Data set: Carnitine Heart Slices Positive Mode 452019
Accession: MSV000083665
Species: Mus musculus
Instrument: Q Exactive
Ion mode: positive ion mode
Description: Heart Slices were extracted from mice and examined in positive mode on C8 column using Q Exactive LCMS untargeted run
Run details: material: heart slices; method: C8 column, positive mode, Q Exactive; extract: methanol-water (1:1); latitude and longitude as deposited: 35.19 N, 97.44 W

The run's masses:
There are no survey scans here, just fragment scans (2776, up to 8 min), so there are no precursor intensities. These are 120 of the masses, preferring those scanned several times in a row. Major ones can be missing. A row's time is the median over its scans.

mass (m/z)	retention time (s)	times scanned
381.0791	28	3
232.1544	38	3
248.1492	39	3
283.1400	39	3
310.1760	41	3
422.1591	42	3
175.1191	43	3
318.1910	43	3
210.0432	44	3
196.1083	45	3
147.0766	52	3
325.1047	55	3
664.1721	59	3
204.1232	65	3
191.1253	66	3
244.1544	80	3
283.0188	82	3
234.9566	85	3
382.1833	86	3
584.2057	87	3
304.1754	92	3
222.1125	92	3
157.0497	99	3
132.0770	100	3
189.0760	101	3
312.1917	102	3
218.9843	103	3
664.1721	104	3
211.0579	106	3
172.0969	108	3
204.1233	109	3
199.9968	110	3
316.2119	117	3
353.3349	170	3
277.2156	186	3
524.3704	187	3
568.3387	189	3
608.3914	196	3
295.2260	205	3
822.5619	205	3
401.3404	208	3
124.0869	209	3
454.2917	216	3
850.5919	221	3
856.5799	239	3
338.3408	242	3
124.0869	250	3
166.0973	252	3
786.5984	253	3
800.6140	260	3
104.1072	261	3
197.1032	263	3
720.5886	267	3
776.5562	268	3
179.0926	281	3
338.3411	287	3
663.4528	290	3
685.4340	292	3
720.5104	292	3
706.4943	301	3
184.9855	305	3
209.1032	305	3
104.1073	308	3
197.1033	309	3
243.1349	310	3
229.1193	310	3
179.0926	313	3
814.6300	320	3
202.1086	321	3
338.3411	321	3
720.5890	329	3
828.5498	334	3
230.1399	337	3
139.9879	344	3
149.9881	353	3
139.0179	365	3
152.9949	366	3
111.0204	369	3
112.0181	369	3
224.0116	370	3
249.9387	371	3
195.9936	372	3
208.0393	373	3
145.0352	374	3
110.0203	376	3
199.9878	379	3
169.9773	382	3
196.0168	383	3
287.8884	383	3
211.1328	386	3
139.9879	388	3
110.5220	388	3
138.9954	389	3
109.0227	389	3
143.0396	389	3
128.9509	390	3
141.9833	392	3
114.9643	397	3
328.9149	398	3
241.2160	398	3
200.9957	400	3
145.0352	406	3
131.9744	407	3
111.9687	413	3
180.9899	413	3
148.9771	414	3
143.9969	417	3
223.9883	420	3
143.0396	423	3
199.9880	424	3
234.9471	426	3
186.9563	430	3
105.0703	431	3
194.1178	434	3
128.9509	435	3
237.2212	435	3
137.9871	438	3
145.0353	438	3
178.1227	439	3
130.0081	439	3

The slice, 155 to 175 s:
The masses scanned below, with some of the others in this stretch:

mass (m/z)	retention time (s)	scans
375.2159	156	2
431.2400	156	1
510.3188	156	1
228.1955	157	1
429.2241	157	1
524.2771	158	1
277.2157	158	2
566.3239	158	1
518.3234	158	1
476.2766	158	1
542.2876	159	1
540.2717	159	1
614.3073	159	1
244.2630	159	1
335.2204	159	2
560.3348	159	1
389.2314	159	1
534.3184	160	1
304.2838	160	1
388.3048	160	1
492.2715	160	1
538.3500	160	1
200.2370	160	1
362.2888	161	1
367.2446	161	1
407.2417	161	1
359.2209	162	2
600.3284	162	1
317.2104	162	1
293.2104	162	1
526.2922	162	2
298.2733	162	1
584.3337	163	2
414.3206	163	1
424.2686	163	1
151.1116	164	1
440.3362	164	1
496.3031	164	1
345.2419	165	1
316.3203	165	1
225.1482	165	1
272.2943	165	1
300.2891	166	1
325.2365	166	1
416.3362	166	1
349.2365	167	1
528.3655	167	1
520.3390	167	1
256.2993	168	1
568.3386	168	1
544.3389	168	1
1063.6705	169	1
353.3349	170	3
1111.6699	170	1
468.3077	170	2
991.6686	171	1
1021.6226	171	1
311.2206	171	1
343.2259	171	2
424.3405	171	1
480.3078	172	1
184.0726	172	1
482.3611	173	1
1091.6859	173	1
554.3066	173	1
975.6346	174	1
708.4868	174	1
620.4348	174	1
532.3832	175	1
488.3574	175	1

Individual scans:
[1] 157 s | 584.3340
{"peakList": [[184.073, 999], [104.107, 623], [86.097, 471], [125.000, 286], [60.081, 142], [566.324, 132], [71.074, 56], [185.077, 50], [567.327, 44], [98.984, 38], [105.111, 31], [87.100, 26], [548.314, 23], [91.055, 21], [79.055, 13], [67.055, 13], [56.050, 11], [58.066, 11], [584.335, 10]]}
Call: Tentatively the lipid LPC 22:6;O (C30H50NO8P, [M+H]+). (p = 0.59).
Peaks:
  60.081 C3H10N+
  86.097 C5H12N+
  104.107 C5H14NO+
  125.000 C2H6O4P+
  566.324 C30H49NO7P+ (H2O lost)
  584.335 C30H51NO8P+ (precursor)

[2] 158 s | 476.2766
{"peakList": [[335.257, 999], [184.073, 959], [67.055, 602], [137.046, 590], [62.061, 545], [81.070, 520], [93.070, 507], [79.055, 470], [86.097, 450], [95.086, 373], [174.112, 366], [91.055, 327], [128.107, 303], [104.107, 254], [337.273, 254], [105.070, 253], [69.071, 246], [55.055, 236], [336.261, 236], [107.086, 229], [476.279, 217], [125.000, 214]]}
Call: Composition C23H43NO7P+; not identified further. (p = 0.99). Class: Glycerophospholipids.
Peaks:
  55.055 C4H7+
  62.061 C2H8NO+
  67.055 C5H7+
  69.071 C5H9+
  79.055 C6H7+
  81.070 C6H9+
  86.097 C5H12N+
  91.055 C7H7+
  93.070 C7H9+
  95.086 C7H11+
  104.107 C5H14NO+
  105.070 C8H9+
  107.086 C8H11+
  125.000 C2H6O4P+
  128.107 C7H14NO+
  174.112 C8H16NO3+
  335.257 C21H35O3+
  476.279 C23H43NO7P+ (precursor)

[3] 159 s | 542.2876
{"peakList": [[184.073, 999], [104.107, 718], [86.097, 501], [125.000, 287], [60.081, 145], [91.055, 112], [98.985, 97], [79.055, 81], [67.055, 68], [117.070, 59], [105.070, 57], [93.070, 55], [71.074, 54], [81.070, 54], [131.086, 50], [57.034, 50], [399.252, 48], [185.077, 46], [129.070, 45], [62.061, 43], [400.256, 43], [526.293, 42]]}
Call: Fragments with one fitting formula: 131.086 C10H11+, 117.070 C9H9+, 105.070 C8H9+, 104.107 C5H14NO+, 93.070 C7H9+, 91.055 C7H7+, 86.097 C5H12N+, 81.070 C6H9+, 79.055 C6H7+, 67.055 C5H7+, 60.081 C3H10N+, 57.034 C3H5O+. Ranked ion formulas (unconfirmed): C27H45NO8P+ 0.34. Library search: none.

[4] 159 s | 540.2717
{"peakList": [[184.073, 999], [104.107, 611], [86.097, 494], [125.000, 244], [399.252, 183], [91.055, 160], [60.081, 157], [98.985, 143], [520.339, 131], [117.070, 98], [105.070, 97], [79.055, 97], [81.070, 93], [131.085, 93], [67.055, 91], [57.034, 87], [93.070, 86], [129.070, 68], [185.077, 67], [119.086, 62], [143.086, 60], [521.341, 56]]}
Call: Ranked ion formulas (unconfirmed): C27H43NO8P+ 0.73. Top candidate: [M+H]+ of C27H42NO8P. If C27H43NO8P+: fragments: 143.086 C11H11+, 131.085 C10H11+, 129.070 C10H9+, 125.000 C2H6O4P+, 119.086 C9H11+, 117.070 C9H9+, 105.070 C8H9+, 104.107 C5H14NO+, 98.985 H4O4P+, 93.070 C7H9+, 91.055 C7H7+, 86.097 C5H12N+, 81.070 C6H9+, 79.055 C6H7+, 67.055 C5H7+, 60.081 C3H10N+, 57.034 C3H5O+. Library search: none.

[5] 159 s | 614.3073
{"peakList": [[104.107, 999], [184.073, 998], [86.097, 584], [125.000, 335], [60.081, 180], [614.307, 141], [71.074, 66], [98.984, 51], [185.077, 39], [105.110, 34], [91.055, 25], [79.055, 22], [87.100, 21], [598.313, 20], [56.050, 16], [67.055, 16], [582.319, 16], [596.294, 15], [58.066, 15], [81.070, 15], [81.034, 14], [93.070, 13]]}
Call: Ion formula probably C30H49NO10P+. (p = 0.90). Class: Glycerophospholipids.
Peaks:
  60.081 C3H10N+
  86.097 C5H12N+
  98.984 H4O4P+
  104.107 C5H14NO+
  125.000 C2H6O4P+
  614.307 C30H49NO10P+ (precursor)

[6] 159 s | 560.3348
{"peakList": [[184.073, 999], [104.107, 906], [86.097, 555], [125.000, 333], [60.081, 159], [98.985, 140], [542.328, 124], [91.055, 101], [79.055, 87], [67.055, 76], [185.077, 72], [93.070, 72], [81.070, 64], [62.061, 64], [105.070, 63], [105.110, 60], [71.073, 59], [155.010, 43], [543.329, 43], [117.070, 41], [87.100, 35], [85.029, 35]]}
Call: Ion C28H51NO8P+, likely [M+H]+ of C28H50NO8P; structure open. (p = 0.97). Class: Glycerophospholipids.
Peaks:
  60.081 C3H10N+
  62.061 C2H8NO+
  67.055 C5H7+
  79.055 C6H7+
  81.070 C6H9+
  86.097 C5H12N+
  91.055 C7H7+
  93.070 C7H9+
  98.985 H4O4P+
  104.107 C5H14NO+
  105.070 C8H9+
  117.070 C9H9+
  125.000 C2H6O4P+
  155.010 C3H8O5P+
  542.328 C28H49NO7P+ (H2O lost)

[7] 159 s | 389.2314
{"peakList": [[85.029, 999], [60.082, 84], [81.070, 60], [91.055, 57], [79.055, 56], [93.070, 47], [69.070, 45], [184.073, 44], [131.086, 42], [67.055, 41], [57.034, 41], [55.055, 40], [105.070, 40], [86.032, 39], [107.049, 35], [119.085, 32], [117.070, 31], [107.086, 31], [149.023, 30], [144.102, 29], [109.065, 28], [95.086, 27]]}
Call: Ion formula probably C23H33O5+. (p = 0.70).
Peaks:
  55.055 C4H7+
  57.034 C3H5O+
  67.055 C5H7+
  69.070 C5H9+
  79.055 C6H7+
  81.070 C6H9+
  85.029 C4H5O2+
  91.055 C7H7+
  93.070 C7H9+
  105.070 C8H9+
  131.086 C10H11+

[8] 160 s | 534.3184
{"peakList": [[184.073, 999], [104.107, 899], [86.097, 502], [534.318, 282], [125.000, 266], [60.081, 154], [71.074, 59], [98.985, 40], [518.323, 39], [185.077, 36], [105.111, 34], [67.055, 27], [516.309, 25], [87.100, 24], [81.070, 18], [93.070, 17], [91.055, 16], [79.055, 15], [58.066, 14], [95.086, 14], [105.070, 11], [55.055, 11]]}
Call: Probably PC 18:2, C26H48NO8P, as [M+H]+. (p = 0.71).
Peaks:
  60.081 C3H10N+
  86.097 C5H12N+
  104.107 C5H14NO+
  125.000 C2H6O4P+
  534.318 C26H49NO8P+ (precursor)

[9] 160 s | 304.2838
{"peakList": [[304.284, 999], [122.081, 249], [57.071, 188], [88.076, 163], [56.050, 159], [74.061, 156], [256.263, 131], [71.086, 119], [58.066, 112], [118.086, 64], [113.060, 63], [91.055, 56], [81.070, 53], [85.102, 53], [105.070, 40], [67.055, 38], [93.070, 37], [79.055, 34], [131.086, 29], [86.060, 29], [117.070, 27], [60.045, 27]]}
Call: Ion C17H38NO3+, likely [M+H]+ of C17H37NO3; structure open. (p = 0.72).
Candidates for C17H37NO3 [M+H]+, with the chance of each:
  N,N-bis(2-hydroxyethyl)tridecan-1-amine oxide, CCCCCCCCCCCCC[N+]([O-])(CCO)CCO (53%)
  other (47%)
Peaks:
  56.050 C3H6N+
  57.071 C4H9+
  58.066 C3H8N+
  60.045 C2H6NO+
  67.055 C5H7+
  71.086 C5H11+
  74.061 C3H8NO+
  79.055 C6H7+
  81.070 C6H9+
  85.102 C6H13+
  86.060 C4H8NO+
  88.076 C4H10NO+
  91.055 C7H7+
  93.070 C7H9+
  105.070 C8H9+
  113.060 C6H9O2+
  118.086 C5H12NO2+
  122.081 C4H12NO3+
  256.263 C16H34NO+ (CH4O2 lost)
  304.284 C17H38NO3+ (precursor)

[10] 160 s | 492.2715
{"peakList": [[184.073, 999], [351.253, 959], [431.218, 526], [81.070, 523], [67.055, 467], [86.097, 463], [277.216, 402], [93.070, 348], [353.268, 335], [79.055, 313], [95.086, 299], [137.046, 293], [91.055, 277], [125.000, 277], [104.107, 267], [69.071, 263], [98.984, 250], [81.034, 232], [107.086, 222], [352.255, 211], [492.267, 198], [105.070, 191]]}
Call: Ion formula probably C23H43NO8P+. (p = 0.77). Class: Glycerophospholipids. A better scan would help confirm this.
Peaks:
  67.055 C5H7+
  69.071 C5H9+
  79.055 C6H7+
  81.034 C5H5O+
  81.070 C6H9+
  86.097 C5H12N+
  91.055 C7H7+
  93.070 C7H9+
  95.086 C7H11+
  98.984 H4O4P+
  104.107 C5H14NO+
  105.070 C8H9+
  107.086 C8H11+
  125.000 C2H6O4P+
  277.216 C18H29O2+
  351.253 C21H35O4+
  353.268 C21H37O4+
  431.218 C21H36O7P+ (C2H7NO lost)

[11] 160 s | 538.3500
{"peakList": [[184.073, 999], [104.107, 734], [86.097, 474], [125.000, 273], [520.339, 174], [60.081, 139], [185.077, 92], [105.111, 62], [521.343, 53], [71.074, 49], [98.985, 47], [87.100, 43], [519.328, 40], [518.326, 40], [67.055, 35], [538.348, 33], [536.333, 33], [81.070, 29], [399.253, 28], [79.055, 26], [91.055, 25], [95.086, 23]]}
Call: Probably LPC 18:1;O, C26H52NO8P, as [M+H]+. (p = 0.88).
Peaks:
  60.081 C3H10N+
  86.097 C5H12N+
  98.985 H4O4P+
  104.107 C5H14NO+
  125.000 C2H6O4P+
  520.339 C26H51NO7P+ (H2O lost)
  538.348 C26H53NO8P+ (precursor)

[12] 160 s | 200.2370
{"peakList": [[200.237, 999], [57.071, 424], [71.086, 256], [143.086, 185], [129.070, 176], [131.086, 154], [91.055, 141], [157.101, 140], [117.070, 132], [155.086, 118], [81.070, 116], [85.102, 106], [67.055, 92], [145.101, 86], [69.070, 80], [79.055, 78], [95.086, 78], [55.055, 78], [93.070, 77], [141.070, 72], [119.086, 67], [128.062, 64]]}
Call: Composition C13H30N+; not identified further.

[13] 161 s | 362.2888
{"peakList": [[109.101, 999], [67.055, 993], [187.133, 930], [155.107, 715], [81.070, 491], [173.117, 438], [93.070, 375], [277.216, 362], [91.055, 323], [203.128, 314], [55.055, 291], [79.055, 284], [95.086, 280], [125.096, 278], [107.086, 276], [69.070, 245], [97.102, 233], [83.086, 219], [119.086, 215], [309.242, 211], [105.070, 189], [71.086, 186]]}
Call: Ion C19H40NO5+, likely [M+NH4]+ of C19H36O5; structure open. (p = 0.97). Class: Fatty Acyls.
Peaks:
  55.055 C4H7+
  67.055 C5H7+
  69.070 C5H9+
  71.086 C5H11+
  79.055 C6H7+
  81.070 C6H9+
  83.086 C6H11+
  91.055 C7H7+
  93.070 C7H9+
  95.086 C7H11+
  97.102 C7H13+
  105.070 C8H9+
  107.086 C8H11+
  109.101 C8H13+
  119.086 C9H11+
  125.096 C8H13O+
  155.107 C9H15O2+
  173.117 C9H17O3+
  187.133 C10H19O3+
  203.128 C10H19O4+
  277.216 C18H29O2+
  309.242 C19H33O3+ (2 H2O + NH3 lost)

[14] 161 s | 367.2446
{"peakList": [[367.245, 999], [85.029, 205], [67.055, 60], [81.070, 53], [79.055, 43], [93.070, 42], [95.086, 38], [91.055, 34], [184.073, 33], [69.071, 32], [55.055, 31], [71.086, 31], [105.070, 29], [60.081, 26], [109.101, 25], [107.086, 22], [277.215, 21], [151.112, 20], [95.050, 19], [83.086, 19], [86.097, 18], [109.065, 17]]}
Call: Appears at about the same time as scan 13, and the two masses fit one molecule, C19H36O5, as [M+NH4]+ there and [M+Na]+ here. So this ion is probably C19H36NaO5+.
Peaks:
  55.055 C4H7+
  67.055 C5H7+
  69.071 C5H9+
  71.086 C5H11+
  79.055 C6H7+
  81.070 C6H9+
  83.086 C6H11+
  85.029 C4H5O2+
  91.055 C7H7+
  93.070 C7H9+
  95.050 C6H7O+
  95.086 C7H11+
  105.070 C8H9+
  107.086 C8H11+
  109.065 C7H9O+
  109.101 C8H13+
  151.112 C10H15O+
  277.215 C16H30NaO2+ (C3H6O3 lost)
  367.245 C19H36NaO5+ (precursor)

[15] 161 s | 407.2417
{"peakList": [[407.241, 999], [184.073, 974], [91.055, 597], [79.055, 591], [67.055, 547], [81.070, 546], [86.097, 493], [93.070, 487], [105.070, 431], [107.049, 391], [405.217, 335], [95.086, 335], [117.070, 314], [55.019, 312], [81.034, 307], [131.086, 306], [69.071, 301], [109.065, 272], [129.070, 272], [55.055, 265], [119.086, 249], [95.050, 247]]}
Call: Fragments with one fitting formula: 131.086 C10H11+, 129.070 C10H9+, 119.086 C9H11+, 117.070 C9H9+, 109.065 C7H9O+, 107.049 C7H7O+, 105.070 C8H9+, 95.086 C7H11+, 95.050 C6H7O+, 93.070 C7H9+, 91.055 C7H7+, 86.097 C5H12N+, 81.070 C6H9+, 81.034 C5H5O+, 79.055 C6H7+, 69.071 C5H9+, 67.055 C5H7+, 55.055 C4H7+, 55.019 C3H3O+. Formula: undetermined. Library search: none.

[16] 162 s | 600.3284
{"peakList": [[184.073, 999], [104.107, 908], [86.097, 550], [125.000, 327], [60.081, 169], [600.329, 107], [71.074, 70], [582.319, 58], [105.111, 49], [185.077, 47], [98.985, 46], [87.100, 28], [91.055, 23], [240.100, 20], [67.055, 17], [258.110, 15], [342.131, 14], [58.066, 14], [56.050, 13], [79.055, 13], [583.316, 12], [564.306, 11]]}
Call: Ion C30H51NO9P+, likely [M+H]+ of C30H50NO9P; structure open. (p = 0.74). Class: Glycerophospholipids.
Peaks:
  60.081 C3H10N+
  86.097 C5H12N+
  98.985 H4O4P+
  104.107 C5H14NO+
  125.000 C2H6O4P+
  582.319 C30H49NO8P+ (H2O lost)
  600.329 C30H51NO9P+ (precursor)

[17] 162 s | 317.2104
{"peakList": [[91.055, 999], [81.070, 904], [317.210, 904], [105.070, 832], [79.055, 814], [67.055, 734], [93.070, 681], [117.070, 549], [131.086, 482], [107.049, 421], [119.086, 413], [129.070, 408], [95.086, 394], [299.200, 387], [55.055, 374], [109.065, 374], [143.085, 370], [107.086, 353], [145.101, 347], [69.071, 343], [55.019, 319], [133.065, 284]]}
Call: Composition C20H29O3+; not identified further. (p = 1.00).
Peaks:
  55.019 C3H3O+
  55.055 C4H7+
  67.055 C5H7+
  69.071 C5H9+
  79.055 C6H7+
  81.070 C6H9+
  91.055 C7H7+
  93.070 C7H9+
  95.086 C7H11+
  105.070 C8H9+
  107.049 C7H7O+
  107.086 C8H11+
  109.065 C7H9O+
  117.070 C9H9+
  119.086 C9H11+
  129.070 C10H9+
  131.086 C10H11+
  133.065 C9H9O+
  143.085 C11H11+
  145.101 C11H13+
  317.210 C20H29O3+ (precursor)

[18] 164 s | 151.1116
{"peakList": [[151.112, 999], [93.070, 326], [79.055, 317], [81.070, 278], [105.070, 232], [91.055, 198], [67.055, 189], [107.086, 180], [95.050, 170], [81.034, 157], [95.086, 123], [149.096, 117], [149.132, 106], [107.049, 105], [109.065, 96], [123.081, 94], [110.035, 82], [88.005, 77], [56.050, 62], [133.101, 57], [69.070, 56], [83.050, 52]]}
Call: Composition C10H15O+; not identified further. (p = 1.00).
Peaks:
  67.055 C5H7+ (C5H8O lost)
  69.070 C5H9+ (C5H6O lost)
  79.055 C6H7+ (C4H8O lost)
  81.034 C5H5O+ (C5H10 lost)
  81.070 C6H9+ (C4H6O lost)
  83.050 C5H7O+ (C5H8 lost)
  91.055 C7H7+ (C3H8O lost)
  93.070 C7H9+ (C3H6O lost)
  95.050 C6H7O+ (C4H8 lost)
  95.086 C7H11+ (C3H4O lost)
  105.070 C8H9+ (C2H6O lost)
  107.049 C7H7O+ (C3H8 lost)
  107.086 C8H11+ (C2H4O lost)
  109.065 C7H9O+ (C3H6 lost)
  123.081 C8H11O+ (C2H4 lost)
  133.101 C10H13+ (H2O lost)
  151.112 C10H15O+ (precursor)

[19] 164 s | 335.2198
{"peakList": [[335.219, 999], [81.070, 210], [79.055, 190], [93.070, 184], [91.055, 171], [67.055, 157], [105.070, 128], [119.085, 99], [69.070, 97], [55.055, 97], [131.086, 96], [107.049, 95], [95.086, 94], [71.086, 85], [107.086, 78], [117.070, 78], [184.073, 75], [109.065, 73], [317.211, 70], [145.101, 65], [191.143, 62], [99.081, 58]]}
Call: C20H30O4, [M+H]+: 14-deoxyandrographolide or an isomer (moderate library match). C=C1CCC2C(C)(CO)C(O)CCC2(C)C1CCC1=CCOC1=O The spectrum does not separate it from 7-hydroxy-1,4a-dimethyl-9-oxo-7-propan-2-yl-2,3,4,4b,5,6,10,10a-octahydrophenanthrene-1-carboxylic acid (CC(C)C1(O)C=C2C(=O)CC3C(C)(C(=O)O)CCCC3(C)C2CC1).
Peaks:
  55.055 C4H7+
  67.055 C5H7+
  69.070 C5H9+
  79.055 C6H7+
  81.070 C6H9+
  91.055 C7H7+
  93.070 C7H9+
  95.086 C7H11+
  105.070 C8H9+
  107.049 C7H7O+
  107.086 C8H11+
  109.065 C7H9O+
  117.070 C9H9+
  119.085 C9H11+
  131.086 C10H11+
  145.101 C11H13+
  335.219 C20H31O4+ (precursor)

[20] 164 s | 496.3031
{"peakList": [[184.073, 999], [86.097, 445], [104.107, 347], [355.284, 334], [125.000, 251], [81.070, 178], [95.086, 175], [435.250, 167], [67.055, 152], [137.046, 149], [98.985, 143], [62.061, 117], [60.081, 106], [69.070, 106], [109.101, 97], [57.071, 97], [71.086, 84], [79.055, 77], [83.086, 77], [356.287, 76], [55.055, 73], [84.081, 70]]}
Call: Composition C23H47NO8P+; not identified further. (p = 0.94). Class: Glycerophospholipids.
Peaks:
  55.055 C4H7+
  57.071 C4H9+
  60.081 C3H10N+
  62.061 C2H8NO+
  67.055 C5H7+
  69.070 C5H9+
  71.086 C5H11+
  79.055 C6H7+
  81.070 C6H9+
  83.086 C6H11+
  84.081 C5H10N+
  86.097 C5H12N+
  95.086 C7H11+
  98.985 H4O4P+
  104.107 C5H14NO+
  109.101 C8H13+
  125.000 C2H6O4P+
  137.046 C4H9O5+
  355.284 C21H39O4+
  435.250 C21H40O7P+ (C2H7NO lost)

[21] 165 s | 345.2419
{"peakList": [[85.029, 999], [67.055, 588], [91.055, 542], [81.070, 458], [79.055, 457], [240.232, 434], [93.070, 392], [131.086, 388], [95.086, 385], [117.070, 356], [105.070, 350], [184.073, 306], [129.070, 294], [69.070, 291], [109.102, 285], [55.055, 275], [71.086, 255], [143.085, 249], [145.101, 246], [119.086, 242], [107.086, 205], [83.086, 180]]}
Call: Formula only (level 4): ion C22H33O3+; adduct uncertain.
Peaks:
  55.055 C4H7+
  67.055 C5H7+
  69.070 C5H9+
  71.086 C5H11+
  79.055 C6H7+
  81.070 C6H9+
  83.086 C6H11+
  85.029 C4H5O2+
  91.055 C7H7+
  93.070 C7H9+
  95.086 C7H11+
  105.070 C8H9+
  107.086 C8H11+
  109.102 C8H13+
  117.070 C9H9+
  119.086 C9H11+
  129.070 C10H9+
  131.086 C10H11+
  143.085 C11H11+
  145.101 C11H13+

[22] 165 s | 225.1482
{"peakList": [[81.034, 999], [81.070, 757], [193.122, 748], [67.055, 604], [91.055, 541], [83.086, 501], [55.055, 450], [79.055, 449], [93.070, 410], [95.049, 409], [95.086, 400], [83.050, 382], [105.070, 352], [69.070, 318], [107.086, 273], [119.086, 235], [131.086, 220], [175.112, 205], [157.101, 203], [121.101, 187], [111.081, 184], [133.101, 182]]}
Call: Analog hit: FA 18:4;O | [M+H]+ | delta -68.0626 | -C5H8. Likely C13H20O3, observed as [M+H]+. The scaffold is a hypothesis.
Peaks:
  55.055 C4H7+
  67.055 C5H7+
  69.070 C5H9+
  79.055 C6H7+
  81.034 C5H5O+
  81.070 C6H9+
  83.050 C5H7O+
  83.086 C6H11+
  91.055 C7H7+
  93.070 C7H9+
  95.049 C6H7O+
  95.086 C7H11+
  105.070 C8H9+
  107.086 C8H11+
  111.081 C7H11O+
  119.086 C9H11+
  121.101 C9H13+
  131.086 C10H11+
  133.101 C10H13+ (C3H8O3 lost)

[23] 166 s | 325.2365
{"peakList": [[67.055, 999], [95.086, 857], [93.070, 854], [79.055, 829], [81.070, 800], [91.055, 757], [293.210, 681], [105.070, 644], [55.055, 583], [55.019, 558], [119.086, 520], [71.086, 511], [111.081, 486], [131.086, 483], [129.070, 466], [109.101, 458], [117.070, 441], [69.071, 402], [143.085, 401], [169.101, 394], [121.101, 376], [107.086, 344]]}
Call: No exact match. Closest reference: 3-HYDROXY-4-(SUCCIN-2-YL)-CARYOLANE delta-LACTONE, CC12CCC3C(CC3(C)C)C3(C1)OC(=O)CC(C(=O)O)C3CC2 ([M+H]+ 321.2060), shifted by +4.0313 (+H4). So [M+H]+ of C19H32O4. The scaffold is a hypothesis.
Peaks:
  55.055 C4H7+
  67.055 C5H7+
  69.071 C5H9+
  71.086 C5H11+
  79.055 C6H7+
  81.070 C6H9+
  91.055 C7H7+
  93.070 C7H9+
  95.086 C7H11+
  105.070 C8H9+
  107.086 C8H11+
  109.101 C8H13+
  117.070 C9H9+
  119.086 C9H11+
  121.101 C9H13+
  129.070 C10H9+
  131.086 C10H11+
  143.085 C11H11+
  169.101 C13H13+

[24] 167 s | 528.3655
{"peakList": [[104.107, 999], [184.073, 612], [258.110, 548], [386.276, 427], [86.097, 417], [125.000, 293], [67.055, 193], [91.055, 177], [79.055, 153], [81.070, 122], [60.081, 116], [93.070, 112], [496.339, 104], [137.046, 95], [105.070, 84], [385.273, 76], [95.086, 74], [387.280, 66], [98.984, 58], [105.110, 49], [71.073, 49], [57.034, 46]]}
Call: Fragments with one fitting formula: 105.070 C8H9+, 104.107 C5H14NO+, 95.086 C7H11+, 93.070 C7H9+, 91.055 C7H7+, 86.097 C5H12N+, 81.070 C6H9+, 79.055 C6H7+, 67.055 C5H7+, 60.081 C3H10N+. Formula: undetermined. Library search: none.

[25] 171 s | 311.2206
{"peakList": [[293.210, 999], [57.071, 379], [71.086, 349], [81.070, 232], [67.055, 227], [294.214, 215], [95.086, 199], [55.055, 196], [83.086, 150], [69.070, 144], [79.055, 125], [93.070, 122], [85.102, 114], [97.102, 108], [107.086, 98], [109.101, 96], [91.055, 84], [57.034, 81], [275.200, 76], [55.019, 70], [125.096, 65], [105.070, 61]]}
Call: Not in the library, but it fragments like FA 18:3;O offset by +15.9949 = +O. So [M+H]+ of C18H30O4. The link is tentative.
Peaks:
  55.055 C4H7+
  57.034 C3H5O+
  57.071 C4H9+
  67.055 C5H7+
  69.070 C5H9+
  71.086 C5H11+
  79.055 C6H7+
  81.070 C6H9+
  83.086 C6H11+
  85.102 C6H13+
  91.055 C7H7+
  93.070 C7H9+
  95.086 C7H11+
  97.102 C7H13+
  105.070 C8H9+
  107.086 C8H11+
  109.101 C8H13+
  125.096 C8H13O+
  293.210 C18H29O3+ (H2O lost)

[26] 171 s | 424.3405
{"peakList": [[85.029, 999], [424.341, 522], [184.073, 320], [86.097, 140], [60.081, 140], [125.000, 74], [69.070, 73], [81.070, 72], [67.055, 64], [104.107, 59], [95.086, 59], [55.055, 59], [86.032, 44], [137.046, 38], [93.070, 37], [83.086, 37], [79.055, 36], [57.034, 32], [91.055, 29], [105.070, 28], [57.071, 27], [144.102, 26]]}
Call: acylcarnitine; CAR 18:2; C25H45NO4; [M+H]+.
Peaks:
  55.055 C4H7+
  60.081 C3H10N+
  67.055 C5H7+
  69.070 C5H9+
  81.070 C6H9+
  85.029 C4H5O2+
  86.097 C5H12N+
  95.086 C7H11+
  104.107 C5H14NO+
  424.341 C25H46NO4+ (precursor)

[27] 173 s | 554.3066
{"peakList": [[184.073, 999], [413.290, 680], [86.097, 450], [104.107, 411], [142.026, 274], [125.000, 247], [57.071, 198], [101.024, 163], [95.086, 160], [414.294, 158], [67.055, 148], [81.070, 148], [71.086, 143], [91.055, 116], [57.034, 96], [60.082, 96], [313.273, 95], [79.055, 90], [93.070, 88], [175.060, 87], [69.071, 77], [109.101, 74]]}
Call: Composition C25H49NO10P+; not identified further. (p = 0.92). Class: Glycerophospholipids.
Peaks:
  57.034 C3H5O+
  57.071 C4H9+
  60.082 C3H10N+
  67.055 C5H7+
  69.071 C5H9+
  71.086 C5H11+
  79.055 C6H7+
  81.070 C6H9+
  86.097 C5H12N+
  91.055 C7H7+
  93.070 C7H9+
  95.086 C7H11+
  101.024 C4H5O3+
  104.107 C5H14NO+
  109.101 C8H13+
  125.000 C2H6O4P+
  142.026 C2H9NO4P+
  175.060 C7H11O5+
  313.273 C19H37O3+
  413.290 C23H41O6+

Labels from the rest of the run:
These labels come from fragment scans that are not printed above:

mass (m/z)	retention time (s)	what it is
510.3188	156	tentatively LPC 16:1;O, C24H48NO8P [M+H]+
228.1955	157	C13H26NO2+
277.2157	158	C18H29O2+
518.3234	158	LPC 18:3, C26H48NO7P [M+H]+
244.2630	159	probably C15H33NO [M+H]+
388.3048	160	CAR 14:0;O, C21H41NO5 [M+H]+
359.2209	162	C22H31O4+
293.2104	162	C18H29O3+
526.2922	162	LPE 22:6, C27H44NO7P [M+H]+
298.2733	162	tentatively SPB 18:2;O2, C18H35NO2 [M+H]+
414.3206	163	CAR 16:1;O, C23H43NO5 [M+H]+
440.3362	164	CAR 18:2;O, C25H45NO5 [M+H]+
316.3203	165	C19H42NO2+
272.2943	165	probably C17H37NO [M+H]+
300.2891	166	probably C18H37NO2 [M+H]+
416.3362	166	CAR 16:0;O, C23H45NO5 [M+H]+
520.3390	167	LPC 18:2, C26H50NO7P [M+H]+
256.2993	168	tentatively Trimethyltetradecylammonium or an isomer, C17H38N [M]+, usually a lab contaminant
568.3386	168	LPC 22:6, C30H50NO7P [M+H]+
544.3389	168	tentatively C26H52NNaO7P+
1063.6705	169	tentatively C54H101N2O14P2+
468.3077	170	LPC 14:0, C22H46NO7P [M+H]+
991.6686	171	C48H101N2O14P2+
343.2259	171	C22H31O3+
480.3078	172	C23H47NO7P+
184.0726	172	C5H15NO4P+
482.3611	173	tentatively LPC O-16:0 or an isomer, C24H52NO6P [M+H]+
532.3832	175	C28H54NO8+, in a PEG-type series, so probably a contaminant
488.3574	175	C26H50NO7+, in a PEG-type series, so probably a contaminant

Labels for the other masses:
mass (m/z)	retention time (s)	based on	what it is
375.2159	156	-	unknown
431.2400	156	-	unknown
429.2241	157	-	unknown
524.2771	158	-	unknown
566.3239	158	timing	probably [M+H-H2O]+ of the molecule that gives 584.3337 (tentatively LPC 22:6;O)
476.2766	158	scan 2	C23H43NO7P+
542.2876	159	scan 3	unknown
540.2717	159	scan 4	unknown
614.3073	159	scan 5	tentatively C30H49NO10P+
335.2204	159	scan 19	tentatively 14-deoxyandrographolide or an isomer, C20H30O4 [M+H]+
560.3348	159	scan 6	probably C28H50NO8P [M+H]+
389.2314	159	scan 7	tentatively C23H33O5+
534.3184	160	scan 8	likely PC 18:2, C26H48NO8P [M+H]+
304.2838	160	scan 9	probably C17H37NO3 [M+H]+
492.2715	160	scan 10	tentatively C23H43NO8P+
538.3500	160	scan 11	likely LPC 18:1;O, C26H52NO8P [M+H]+
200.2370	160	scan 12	probably C13H30N+
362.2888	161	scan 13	probably C19H36O5 [M+NH4]+
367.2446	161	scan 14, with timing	probably [M+Na]+ of the molecule that gives 362.2888 (C19H36O5)
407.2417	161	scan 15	unknown
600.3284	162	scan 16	probably C30H50NO9P [M+H]+
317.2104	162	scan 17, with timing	probably [M+H-H2O]+ of the molecule that gives 335.2204 (tentatively 14-deoxyandrographolide or an isomer)
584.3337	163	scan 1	tentatively LPC 22:6;O, C30H50NO8P [M+H]+
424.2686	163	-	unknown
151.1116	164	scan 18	C10H15O+
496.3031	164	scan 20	C23H47NO8P+
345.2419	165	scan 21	C22H33O3+
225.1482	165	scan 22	probably C13H20O3 [M+H]+
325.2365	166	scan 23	probably C19H32O4 [M+H]+
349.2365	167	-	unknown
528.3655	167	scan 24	unknown
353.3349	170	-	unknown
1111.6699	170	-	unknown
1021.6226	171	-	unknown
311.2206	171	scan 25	probably C18H30O4 [M+H]+
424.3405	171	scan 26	CAR 18:2, C25H45NO4 [M+H]+
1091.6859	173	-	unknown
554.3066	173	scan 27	C25H49NO10P+
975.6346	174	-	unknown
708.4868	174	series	likely an ethoxylated polymer, one of a series with steps of C2H4O
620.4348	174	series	likely an ethoxylated polymer, one of a series with steps of C2H4O

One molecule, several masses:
- At 159 s, 2 masses probably come from one molecule, tentatively 14-deoxyandrographolide or an isomer (C20H30O4): 335.2204 [M+H]+ and 317.2104 [M+H-H2O]+.
- At 161 s, 2 masses probably come from one molecule, C19H36O5: 362.2888 [M+NH4]+ and 367.2446 [M+Na]+.
- At 163 s, 2 masses probably come from one molecule, tentatively LPC 22:6;O (C30H50NO8P): 584.3337 [M+H]+ and 566.3239 [M+H-H2O]+.